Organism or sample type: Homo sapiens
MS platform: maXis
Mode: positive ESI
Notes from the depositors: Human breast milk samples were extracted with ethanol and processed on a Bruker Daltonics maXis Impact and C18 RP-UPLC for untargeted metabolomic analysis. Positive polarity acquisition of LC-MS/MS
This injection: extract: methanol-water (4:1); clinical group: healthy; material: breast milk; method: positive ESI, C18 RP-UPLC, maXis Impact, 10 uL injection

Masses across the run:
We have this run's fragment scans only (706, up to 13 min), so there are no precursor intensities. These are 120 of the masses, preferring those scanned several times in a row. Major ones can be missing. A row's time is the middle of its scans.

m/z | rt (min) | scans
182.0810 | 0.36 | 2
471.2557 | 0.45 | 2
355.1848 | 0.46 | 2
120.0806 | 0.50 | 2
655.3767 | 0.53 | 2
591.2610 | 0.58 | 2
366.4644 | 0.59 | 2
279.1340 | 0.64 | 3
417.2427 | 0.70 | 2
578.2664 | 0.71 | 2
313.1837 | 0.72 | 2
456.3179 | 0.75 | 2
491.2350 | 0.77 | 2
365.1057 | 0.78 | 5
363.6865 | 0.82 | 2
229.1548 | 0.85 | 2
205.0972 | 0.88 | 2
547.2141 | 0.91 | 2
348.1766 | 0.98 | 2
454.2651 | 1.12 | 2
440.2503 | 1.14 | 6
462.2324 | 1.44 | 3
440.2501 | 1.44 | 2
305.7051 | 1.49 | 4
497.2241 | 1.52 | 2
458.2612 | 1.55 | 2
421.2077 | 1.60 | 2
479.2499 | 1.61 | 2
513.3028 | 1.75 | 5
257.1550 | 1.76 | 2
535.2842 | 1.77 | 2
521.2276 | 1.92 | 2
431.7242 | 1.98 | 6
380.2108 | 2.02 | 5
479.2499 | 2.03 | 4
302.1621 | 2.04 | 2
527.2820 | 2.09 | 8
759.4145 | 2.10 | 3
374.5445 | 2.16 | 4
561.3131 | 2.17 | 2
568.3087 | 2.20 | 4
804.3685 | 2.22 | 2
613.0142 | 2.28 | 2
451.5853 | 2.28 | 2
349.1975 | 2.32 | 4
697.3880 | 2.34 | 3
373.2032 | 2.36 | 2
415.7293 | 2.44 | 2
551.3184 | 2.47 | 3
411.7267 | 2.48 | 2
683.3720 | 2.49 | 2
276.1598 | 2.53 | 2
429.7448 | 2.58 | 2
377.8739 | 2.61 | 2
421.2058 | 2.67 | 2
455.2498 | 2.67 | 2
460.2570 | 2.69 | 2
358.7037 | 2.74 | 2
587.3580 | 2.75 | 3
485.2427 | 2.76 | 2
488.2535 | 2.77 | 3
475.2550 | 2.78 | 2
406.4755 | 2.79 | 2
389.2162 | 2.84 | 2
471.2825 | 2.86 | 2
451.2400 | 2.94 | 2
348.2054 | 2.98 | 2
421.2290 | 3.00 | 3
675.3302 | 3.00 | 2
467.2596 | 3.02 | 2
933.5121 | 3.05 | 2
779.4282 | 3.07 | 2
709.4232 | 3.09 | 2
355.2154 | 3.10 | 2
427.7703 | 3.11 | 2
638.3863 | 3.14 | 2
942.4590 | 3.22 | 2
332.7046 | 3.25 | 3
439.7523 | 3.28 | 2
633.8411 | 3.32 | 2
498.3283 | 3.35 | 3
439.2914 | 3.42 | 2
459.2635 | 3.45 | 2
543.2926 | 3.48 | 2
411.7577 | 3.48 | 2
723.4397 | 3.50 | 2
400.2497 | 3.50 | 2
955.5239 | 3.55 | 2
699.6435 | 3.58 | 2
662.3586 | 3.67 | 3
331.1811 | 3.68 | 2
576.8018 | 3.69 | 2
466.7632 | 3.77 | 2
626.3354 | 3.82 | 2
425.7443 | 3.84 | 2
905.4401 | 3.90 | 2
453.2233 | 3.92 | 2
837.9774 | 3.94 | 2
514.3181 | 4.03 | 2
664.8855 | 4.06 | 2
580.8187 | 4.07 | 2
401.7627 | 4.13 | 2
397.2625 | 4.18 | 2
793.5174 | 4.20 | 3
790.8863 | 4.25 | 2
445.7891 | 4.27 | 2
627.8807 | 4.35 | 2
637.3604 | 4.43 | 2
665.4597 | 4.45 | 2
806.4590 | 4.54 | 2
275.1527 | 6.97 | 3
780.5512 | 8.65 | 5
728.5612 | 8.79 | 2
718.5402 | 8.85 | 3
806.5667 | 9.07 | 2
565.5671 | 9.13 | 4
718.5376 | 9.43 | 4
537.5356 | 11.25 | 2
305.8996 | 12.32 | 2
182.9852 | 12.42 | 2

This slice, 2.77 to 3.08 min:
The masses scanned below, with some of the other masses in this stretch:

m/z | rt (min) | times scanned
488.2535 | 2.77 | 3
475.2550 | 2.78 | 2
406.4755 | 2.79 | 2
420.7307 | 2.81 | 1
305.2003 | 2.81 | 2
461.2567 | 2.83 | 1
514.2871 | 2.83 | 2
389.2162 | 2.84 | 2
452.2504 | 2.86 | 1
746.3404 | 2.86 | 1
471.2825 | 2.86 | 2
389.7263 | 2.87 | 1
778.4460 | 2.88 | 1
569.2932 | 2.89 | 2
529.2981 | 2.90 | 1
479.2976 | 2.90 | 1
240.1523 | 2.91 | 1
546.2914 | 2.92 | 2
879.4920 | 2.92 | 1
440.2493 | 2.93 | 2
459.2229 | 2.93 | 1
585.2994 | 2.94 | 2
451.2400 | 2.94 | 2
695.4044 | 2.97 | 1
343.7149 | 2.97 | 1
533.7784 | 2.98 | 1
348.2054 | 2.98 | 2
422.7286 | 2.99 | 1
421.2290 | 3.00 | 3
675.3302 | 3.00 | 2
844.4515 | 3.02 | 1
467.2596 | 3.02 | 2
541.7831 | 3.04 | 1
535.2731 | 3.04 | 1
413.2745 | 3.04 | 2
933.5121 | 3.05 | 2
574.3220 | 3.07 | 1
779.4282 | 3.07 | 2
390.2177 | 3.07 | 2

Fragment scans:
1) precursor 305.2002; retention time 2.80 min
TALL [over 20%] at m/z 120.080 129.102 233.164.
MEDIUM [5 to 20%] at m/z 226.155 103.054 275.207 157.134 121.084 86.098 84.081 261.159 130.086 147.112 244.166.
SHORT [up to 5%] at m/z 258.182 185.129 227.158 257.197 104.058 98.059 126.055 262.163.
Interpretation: Low-mass fragments fit 157.134 C8H17N2O+, 147.112 C6H15N2O2+, 120.080 C8H10N+, 103.054 C8H7+, 84.081 C5H10N+. Formula: undetermined. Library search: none.

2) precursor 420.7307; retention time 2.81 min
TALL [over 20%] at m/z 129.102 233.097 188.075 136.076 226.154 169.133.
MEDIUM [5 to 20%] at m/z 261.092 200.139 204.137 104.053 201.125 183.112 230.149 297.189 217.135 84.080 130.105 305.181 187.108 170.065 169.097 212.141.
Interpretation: Low-mass fragments fit 136.076 C8H10NO+, 129.102 C6H13N2O+, 84.080 C5H10N+. Formula: undetermined. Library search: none.

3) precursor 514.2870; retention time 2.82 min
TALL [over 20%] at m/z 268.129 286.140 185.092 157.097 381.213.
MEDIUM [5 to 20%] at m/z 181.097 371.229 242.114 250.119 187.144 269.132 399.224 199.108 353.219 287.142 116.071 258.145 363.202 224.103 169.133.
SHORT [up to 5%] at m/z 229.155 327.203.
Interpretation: C23H40N5O8+; most likely C23H39N5O8 as [M+H]+. No structure assigned. Likely class: Polypeptides.
Fragment ions: m/z 399.224 C18H31N4O6+ (loss of C5H9NO2); m/z 381.213 C18H29N4O5+ (loss of C5H11NO3); m/z 371.229 C17H31N4O5+ (loss of C6H9NO3); m/z 327.203 C15H27N4O4+ (loss of C8H13NO4); m/z 286.140 C12H20N3O5+; m/z 268.129 C12H18N3O4+; m/z 258.145 C11H20N3O4+; m/z 250.119 C12H16N3O3+; m/z 242.114 C10H16N3O4+; m/z 229.155 C11H21N2O3+; m/z 224.103 C10H14N3O3+; m/z 199.108 C9H15N2O3+; m/z 187.144 C9H19N2O2+; m/z 185.092 C8H13N2O3+; m/z 181.097 C9H13N2O2+; m/z 169.133 C9H17N2O+; m/z 157.097 C7H13N2O2+; m/z 116.071 C5H10NO2+
Ranked candidates for C23H39N5O8 [M+H]+: CCC(C)C(NC(=O)C(NC(=O)C1CCCN1C(=O)C(N)CO)C(C)O)C(=O)N1CCCC1C(=O)O (in silico) (7%); CC(C)CC(NC(=O)C(NC(=O)C1CCCN1C(=O)C(N)CO)C(C)O)C(=O)N1CCCC1C(=O)O (in silico) (4%); not listed (89%)

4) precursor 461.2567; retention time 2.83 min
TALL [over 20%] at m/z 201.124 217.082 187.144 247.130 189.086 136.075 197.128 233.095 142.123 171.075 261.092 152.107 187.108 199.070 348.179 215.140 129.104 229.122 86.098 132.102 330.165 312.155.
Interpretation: Low-mass fragments fit 152.107 C9H14NO+, 142.123 C8H16NO+. Formula: undetermined. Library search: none.

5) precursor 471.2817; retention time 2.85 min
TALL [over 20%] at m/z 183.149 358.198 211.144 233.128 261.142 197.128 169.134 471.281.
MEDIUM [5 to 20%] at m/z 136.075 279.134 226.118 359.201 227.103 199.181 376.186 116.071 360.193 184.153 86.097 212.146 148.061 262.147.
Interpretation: C22H39N4O7+; most likely C22H38N4O7 as [M+H]+. No structure assigned. Likely class: Polypeptides.
Fragment ions: m/z 471.281 C22H39N4O7+ precursor; m/z 376.186 C19H26N3O5+; m/z 358.198 C16H28N3O6+ (loss of C6H11NO); m/z 279.134 C14H19N2O4+ (loss of C8H20N2O3); m/z 233.128 C13H17N2O2+; m/z 227.103 C10H15N2O4+; m/z 211.144 C11H19N2O2+; m/z 199.181 C11H23N2O+; m/z 197.128 C10H17N2O2+; m/z 183.149 C10H19N2O+; m/z 169.134 C9H17N2O+; m/z 148.061 C5H10NO4+; m/z 136.075 C8H10NO+; m/z 116.071 C5H10NO2+

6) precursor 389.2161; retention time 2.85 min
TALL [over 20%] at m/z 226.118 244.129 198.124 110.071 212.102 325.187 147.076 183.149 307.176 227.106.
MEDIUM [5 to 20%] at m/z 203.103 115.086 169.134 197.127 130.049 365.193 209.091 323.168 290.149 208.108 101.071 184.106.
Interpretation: Low-mass fragments fit 169.134 C9H17N2O+, 147.076 C5H11N2O3+, 115.086 C5H11N2O+, 101.071 C4H9N2O+. Formula: undetermined. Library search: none.

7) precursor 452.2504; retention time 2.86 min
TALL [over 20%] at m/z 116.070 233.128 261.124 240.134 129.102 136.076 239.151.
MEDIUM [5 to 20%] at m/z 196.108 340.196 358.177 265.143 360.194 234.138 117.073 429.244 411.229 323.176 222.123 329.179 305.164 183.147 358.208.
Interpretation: Tentative composition C21H34N5O6+.
Fragment ions: m/z 358.208 C15H28N5O5+ (loss of C6H6O); m/z 358.177 C19H24N3O4+; m/z 340.196 C15H26N5O4+ (loss of C6H8O2); m/z 323.176 C20H23N2O2+; m/z 265.143 C15H21O4+ (loss of C6H13N5O2); m/z 261.124 C14H17N2O3+ (loss of C7H17N3O3); m/z 240.134 C11H18N3O3+; m/z 239.151 C11H19N4O2+; m/z 233.128 C13H17N2O2+; m/z 222.123 C11H16N3O2+; m/z 196.108 C9H14N3O2+; m/z 136.076 C8H10NO+; m/z 129.102 C6H13N2O+; m/z 116.070 C5H10NO2+

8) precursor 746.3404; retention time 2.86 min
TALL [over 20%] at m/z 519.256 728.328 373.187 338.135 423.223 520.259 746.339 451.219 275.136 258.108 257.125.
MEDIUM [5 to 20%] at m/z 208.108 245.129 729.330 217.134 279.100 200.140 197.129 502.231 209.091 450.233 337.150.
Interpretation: Losses from the precursor: H2O to 728.328. Candidate ion formulas, none certain: C42H49N3NaO8+, score 0.10. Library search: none.

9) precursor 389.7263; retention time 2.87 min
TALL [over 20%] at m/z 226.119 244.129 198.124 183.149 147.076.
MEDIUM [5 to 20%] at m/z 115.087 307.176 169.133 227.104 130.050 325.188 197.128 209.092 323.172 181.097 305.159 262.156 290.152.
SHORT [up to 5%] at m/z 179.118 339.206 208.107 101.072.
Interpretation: Low-mass fragments fit 147.076 C5H11N2O3+, 130.050 C5H8NO3+, 115.087 C5H11N2O+. Formula: undetermined. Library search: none.

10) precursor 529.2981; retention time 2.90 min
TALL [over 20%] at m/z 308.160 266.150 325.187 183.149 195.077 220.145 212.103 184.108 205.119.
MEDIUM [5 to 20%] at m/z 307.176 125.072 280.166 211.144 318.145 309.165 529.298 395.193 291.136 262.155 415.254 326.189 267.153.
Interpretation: C23H41N6O8+; most likely C23H40N6O8 as [M+H]+. No structure assigned. Likely class: Carboxylic acids and derivatives.
Fragment ions: m/z 529.298 C23H41N6O8+ precursor; m/z 415.254 C19H35N4O6+ (loss of C4H6N2O2); m/z 395.193 C18H27N4O6+ (loss of C5H14N2O2); m/z 318.145 C18H22O5+•; m/z 308.160 C15H22N3O4+; m/z 280.166 C14H22N3O3+; m/z 266.150 C13H20N3O3+; m/z 262.155 C14H20N3O2+; m/z 220.145 C12H18N3O+; m/z 212.103 C9H14N3O3+; m/z 211.144 C11H19N2O2+; m/z 195.077 C9H11N2O3+; m/z 184.108 C8H14N3O2+; m/z 183.149 C10H19N2O+; m/z 125.072 C6H9N2O+

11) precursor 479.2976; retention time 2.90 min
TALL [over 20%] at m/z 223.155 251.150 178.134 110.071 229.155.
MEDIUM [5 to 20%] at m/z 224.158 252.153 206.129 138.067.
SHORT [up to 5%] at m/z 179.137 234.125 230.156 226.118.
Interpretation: Ion formula C23H39N6O5+; adduct and structure open. Likely class: Polypeptides.
Fragment ions: m/z 251.150 C12H19N4O2+; m/z 229.155 C11H21N2O3+; m/z 223.155 C11H19N4O+; m/z 206.129 C11H16N3O+; m/z 178.134 C10H16N3+; m/z 138.067 C6H8N3O+; m/z 110.071 C5H8N3+

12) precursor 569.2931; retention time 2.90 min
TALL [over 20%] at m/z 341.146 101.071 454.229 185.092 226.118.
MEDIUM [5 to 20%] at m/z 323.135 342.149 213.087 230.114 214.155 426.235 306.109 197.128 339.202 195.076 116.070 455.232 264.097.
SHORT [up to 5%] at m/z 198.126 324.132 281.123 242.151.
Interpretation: C25H41N6O9+; most likely C25H40N6O9 as [M+H]+. No structure assigned.
Fragment ions: m/z 454.229 C20H32N5O7+ (loss of C5H9NO2); m/z 426.235 C19H32N5O6+ (loss of C6H9NO3); m/z 341.146 C14H21N4O6+; m/z 306.109 C14H16N3O5+; m/z 264.097 C12H14N3O4+; m/z 230.114 C9H16N3O4+; m/z 214.155 C10H20N3O2+; m/z 197.128 C10H17N2O2+; m/z 195.076 C9H11N2O3+; m/z 185.092 C8H13N2O3+; m/z 116.070 C5H10NO2+; m/z 101.071 C4H9N2O+
Ranked candidates for C25H40N6O9 [M+H]+: CCC(C)C(NC(=O)C(CCC(N)=O)NC(=O)C1CCCN1C(=O)C(N)CC(=O)O)C(=O)N1CCCC1C(=O)O (in silico) (11%); CC(C)CC(NC(=O)C(CCC(N)=O)NC(=O)C1CCCN1C(=O)C(N)CC(=O)O)C(=O)N1CCCC1C(=O)O (in silico) (7%); not listed (82%)

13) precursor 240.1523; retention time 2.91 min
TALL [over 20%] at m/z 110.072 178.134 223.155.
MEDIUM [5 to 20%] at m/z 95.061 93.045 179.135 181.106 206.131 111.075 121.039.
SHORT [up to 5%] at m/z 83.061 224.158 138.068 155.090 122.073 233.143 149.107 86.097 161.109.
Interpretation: Low-mass fragments fit 95.061 C5H7N2+, 93.045 C5H5N2+. Formula: undetermined. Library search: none.

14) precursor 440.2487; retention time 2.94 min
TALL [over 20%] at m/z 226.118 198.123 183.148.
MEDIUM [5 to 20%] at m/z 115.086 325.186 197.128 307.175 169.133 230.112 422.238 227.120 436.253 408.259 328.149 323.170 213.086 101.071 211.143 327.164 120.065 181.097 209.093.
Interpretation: Losses from the precursor: H2O to 422.238. Low-mass fragments fit 120.065 C4H10NO3+, 115.086 C5H11N2O+, 101.071 C4H9N2O+. Formula: undetermined. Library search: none.

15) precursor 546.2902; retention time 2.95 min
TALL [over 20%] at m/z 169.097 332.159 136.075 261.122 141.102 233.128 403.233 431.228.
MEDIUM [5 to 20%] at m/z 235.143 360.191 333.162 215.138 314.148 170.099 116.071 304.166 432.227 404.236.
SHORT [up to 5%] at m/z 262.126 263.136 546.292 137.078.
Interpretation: C27H40N5O7+; most likely C27H39N5O7 as [M+H]+. No structure assigned. Likely class: Polypeptides. This scan alone may not settle the call.
Fragment ions: m/z 546.292 C27H40N5O7+ precursor; m/z 432.227 C26H30N3O3+; m/z 431.228 C22H31N4O5+ (loss of C5H9NO2); m/z 403.233 C21H31N4O4+ (loss of C6H9NO3); m/z 360.191 C19H26N3O4+ (loss of C8H14N2O3); m/z 332.159 C17H22N3O4+; m/z 314.148 C17H20N3O3+; m/z 304.166 C16H22N3O3+; m/z 235.143 C13H19N2O2+; m/z 233.128 C13H17N2O2+; m/z 215.138 C10H19N2O3+; m/z 169.097 C8H13N2O2+; m/z 141.102 C7H13N2O+; m/z 136.075 C8H10NO+; m/z 116.071 C5H10NO2+
Ranked candidates for C27H39N5O7 [M+H]+: CCC(C)C(NC(=O)C1CCCN1)C(=O)N1CCCC1C(=O)NC(Cc1ccc(O)cc1)C(=O)NCC(=O)O (in silico) (11%); not listed (89%)

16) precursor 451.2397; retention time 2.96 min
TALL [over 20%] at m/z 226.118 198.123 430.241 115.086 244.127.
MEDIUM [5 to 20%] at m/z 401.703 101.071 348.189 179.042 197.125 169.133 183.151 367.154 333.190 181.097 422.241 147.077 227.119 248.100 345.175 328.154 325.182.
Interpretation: Low-mass fragments fit 115.086 C5H11N2O+, 101.071 C4H9N2O+. Formula: undetermined. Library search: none.

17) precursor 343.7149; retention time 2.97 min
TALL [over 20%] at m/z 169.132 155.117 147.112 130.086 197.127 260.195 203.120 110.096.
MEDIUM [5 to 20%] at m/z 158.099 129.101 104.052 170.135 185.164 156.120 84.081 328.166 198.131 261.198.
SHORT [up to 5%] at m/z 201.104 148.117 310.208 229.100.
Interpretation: Low-mass fragments fit 110.096 C7H12N+, 84.081 C5H10N+. Formula: undetermined. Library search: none.

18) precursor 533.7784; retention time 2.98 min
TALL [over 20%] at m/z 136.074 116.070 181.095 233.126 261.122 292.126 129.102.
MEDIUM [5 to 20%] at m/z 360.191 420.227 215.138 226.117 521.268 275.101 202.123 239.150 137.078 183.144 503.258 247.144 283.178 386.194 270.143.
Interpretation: Low-mass fragments fit 116.070 C5H10NO2+. Formula: undetermined. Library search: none.

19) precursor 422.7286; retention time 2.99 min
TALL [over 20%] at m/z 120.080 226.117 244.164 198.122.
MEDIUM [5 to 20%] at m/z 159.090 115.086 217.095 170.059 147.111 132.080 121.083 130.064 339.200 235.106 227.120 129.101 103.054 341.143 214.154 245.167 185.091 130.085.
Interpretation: Low-mass fragments fit 115.086 C5H11N2O+, 103.054 C8H7+. Formula: undetermined. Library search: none.

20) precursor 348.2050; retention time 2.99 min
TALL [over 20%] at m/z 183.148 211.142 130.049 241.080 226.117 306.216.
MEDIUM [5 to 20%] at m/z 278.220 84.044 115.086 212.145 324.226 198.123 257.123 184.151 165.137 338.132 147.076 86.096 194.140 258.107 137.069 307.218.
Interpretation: Low-mass fragments fit 147.076 C5H11N2O3+, 115.086 C5H11N2O+, 86.096 C5H12N+, 84.044 C4H6NO+. Formula: undetermined. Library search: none.

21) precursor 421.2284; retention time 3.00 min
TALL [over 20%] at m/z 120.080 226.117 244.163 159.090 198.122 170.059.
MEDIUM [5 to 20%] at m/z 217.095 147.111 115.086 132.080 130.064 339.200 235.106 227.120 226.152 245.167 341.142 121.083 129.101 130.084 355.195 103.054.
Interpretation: Low-mass fragments fit 103.054 C8H7+. Formula: undetermined. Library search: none.

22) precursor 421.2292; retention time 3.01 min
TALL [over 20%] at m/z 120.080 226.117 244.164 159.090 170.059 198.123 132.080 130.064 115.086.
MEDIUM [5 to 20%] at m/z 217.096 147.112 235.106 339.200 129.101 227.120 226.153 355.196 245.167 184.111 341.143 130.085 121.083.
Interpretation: Low-mass fragments fit 147.112 C6H15N2O2+, 130.064 C9H8N+, 115.086 C5H11N2O+. Formula: undetermined. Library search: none.

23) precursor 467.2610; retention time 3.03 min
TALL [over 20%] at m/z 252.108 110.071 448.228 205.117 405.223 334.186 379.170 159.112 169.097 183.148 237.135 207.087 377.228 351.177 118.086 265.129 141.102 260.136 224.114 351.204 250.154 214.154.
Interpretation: Low-mass fragments fit 118.086 C5H12NO2+, 110.071 C5H8N3+. Formula: undetermined. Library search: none.

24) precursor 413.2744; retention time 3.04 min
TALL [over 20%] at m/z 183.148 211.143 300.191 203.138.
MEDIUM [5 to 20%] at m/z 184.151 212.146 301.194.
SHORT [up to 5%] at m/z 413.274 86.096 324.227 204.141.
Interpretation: C20H37N4O5+; most likely C20H36N4O5 as [M+H]+. No structure assigned. Likely class: Polypeptides.
Fragment ions: m/z 413.274 C20H37N4O5+ precursor; m/z 300.191 C14H26N3O4+ (loss of C6H11NO); m/z 211.143 C11H19N2O2+; m/z 203.138 C9H19N2O3+; m/z 183.148 C10H19N2O+

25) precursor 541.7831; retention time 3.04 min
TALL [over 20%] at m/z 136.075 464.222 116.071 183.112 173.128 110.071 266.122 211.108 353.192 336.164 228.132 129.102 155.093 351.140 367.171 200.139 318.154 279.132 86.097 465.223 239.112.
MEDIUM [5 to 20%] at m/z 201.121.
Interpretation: Low-mass fragments fit 116.071 C5H10NO2+, 110.071 C5H8N3+, 86.097 C5H12N+. Formula: undetermined. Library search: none.

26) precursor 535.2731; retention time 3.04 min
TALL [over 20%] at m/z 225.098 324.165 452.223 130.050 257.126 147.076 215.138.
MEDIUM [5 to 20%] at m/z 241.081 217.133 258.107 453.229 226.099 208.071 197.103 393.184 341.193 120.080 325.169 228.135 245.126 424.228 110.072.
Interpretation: Low-mass fragments fit 147.076 C5H11N2O3+, 130.050 C5H8NO3+, 120.080 C8H10N+. Formula: undetermined. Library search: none.

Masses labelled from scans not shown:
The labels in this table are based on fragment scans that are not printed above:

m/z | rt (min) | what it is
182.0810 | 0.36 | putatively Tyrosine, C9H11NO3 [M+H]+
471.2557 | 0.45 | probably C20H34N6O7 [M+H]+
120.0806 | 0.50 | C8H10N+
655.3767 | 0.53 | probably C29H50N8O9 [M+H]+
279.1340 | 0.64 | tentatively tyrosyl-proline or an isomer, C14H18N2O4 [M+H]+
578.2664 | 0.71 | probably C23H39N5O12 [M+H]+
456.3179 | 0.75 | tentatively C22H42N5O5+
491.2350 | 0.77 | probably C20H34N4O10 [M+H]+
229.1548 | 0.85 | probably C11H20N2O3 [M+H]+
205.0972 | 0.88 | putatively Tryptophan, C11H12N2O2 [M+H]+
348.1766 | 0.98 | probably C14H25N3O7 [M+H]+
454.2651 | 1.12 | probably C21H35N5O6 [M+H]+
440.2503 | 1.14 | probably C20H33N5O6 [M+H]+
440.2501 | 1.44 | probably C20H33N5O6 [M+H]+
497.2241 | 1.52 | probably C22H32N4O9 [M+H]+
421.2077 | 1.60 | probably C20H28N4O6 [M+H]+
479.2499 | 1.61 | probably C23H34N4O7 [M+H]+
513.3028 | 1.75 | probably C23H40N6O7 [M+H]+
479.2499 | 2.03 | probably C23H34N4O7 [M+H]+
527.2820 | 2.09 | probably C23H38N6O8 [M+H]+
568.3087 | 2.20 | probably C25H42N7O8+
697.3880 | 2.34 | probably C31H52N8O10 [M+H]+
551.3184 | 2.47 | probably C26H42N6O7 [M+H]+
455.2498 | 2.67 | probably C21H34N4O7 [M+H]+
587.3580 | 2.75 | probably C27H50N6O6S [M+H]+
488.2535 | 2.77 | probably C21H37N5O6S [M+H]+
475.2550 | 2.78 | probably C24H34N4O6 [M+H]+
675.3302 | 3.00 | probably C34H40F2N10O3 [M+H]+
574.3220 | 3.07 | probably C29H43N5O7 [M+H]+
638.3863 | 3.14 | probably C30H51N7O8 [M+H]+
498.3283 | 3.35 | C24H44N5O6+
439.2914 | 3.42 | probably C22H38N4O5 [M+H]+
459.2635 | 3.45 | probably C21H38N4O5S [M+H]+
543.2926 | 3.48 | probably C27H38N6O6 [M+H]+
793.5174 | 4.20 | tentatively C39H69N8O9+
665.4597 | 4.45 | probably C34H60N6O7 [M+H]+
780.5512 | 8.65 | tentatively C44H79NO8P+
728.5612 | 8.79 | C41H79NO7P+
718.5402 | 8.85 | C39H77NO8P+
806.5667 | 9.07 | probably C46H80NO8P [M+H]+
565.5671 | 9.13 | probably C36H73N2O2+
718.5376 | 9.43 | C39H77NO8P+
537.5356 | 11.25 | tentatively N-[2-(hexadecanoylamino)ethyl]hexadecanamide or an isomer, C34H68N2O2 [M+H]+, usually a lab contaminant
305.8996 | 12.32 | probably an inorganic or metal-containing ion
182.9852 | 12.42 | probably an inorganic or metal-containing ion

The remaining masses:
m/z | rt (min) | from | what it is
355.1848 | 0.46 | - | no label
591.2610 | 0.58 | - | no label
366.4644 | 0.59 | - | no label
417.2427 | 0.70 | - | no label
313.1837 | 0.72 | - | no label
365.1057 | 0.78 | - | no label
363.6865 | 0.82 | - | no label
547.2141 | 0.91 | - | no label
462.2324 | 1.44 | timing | probably [M+Na]+ of the molecule that gives 440.2501 (C20H33N5O6)
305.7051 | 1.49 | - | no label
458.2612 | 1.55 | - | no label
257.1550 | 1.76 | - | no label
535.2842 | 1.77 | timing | probably [M+Na]+ of the molecule that gives 513.3028 (C23H40N6O7)
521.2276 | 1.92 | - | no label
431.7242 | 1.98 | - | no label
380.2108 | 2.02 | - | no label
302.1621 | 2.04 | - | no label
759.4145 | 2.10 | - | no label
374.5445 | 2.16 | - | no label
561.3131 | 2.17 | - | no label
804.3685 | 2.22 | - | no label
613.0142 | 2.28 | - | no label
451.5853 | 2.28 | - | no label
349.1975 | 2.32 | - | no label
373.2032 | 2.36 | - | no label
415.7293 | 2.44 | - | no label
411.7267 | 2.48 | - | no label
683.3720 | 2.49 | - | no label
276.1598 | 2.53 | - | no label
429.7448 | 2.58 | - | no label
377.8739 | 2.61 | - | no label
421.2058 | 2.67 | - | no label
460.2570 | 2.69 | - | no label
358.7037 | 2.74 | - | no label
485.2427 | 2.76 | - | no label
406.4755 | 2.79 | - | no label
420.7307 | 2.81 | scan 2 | no label
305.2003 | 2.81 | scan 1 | no label
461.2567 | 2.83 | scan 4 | no label
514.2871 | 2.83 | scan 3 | probably C23H39N5O8 [M+H]+
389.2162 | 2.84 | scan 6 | no label
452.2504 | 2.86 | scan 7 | tentatively C21H34N5O6+
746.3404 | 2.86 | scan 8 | no label
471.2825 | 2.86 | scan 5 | probably C22H38N4O7 [M+H]+
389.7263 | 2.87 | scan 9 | no label
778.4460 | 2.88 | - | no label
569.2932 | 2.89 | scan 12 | probably C25H40N6O9 [M+H]+
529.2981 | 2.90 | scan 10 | probably C23H40N6O8 [M+H]+
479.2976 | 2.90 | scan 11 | C23H39N6O5+
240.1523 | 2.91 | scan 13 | no label
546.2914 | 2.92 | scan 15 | probably C27H39N5O7 [M+H]+
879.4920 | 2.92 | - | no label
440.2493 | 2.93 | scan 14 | no label
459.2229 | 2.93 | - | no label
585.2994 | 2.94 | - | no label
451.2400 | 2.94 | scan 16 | no label
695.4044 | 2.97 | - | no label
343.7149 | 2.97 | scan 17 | no label
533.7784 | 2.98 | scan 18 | no label
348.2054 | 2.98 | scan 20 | no label
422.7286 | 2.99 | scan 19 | no label
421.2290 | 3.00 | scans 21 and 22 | no label
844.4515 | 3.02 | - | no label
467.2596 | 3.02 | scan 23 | no label
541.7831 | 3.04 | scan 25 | no label
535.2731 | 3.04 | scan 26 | no label
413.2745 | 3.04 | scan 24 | probably C20H36N4O5 [M+H]+
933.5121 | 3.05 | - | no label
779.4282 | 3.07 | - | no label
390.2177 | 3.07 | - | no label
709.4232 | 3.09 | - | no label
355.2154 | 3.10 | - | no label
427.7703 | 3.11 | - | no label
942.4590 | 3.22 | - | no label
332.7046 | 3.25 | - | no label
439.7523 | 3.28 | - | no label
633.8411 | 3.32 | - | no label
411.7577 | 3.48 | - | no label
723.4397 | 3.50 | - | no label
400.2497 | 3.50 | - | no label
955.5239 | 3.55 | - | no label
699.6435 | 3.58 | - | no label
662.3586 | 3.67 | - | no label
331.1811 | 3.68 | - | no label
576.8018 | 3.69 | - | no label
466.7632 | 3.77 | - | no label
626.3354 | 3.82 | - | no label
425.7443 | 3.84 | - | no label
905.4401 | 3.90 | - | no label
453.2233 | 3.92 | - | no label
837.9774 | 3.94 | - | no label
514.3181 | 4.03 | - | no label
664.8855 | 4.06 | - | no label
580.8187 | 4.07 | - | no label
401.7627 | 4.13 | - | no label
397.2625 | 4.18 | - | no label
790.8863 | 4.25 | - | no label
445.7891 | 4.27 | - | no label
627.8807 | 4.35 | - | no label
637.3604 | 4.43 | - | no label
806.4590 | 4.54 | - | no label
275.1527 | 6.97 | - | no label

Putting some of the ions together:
- At 1.44 min, 2 masses probably come from one molecule, C20H33N5O6: 440.2501 [M+H]+ and 462.2324 [M+Na]+.
- At 1.75 min, 2 masses probably come from one molecule, C23H40N6O7: 513.3028 [M+H]+ and 535.2842 [M+Na]+.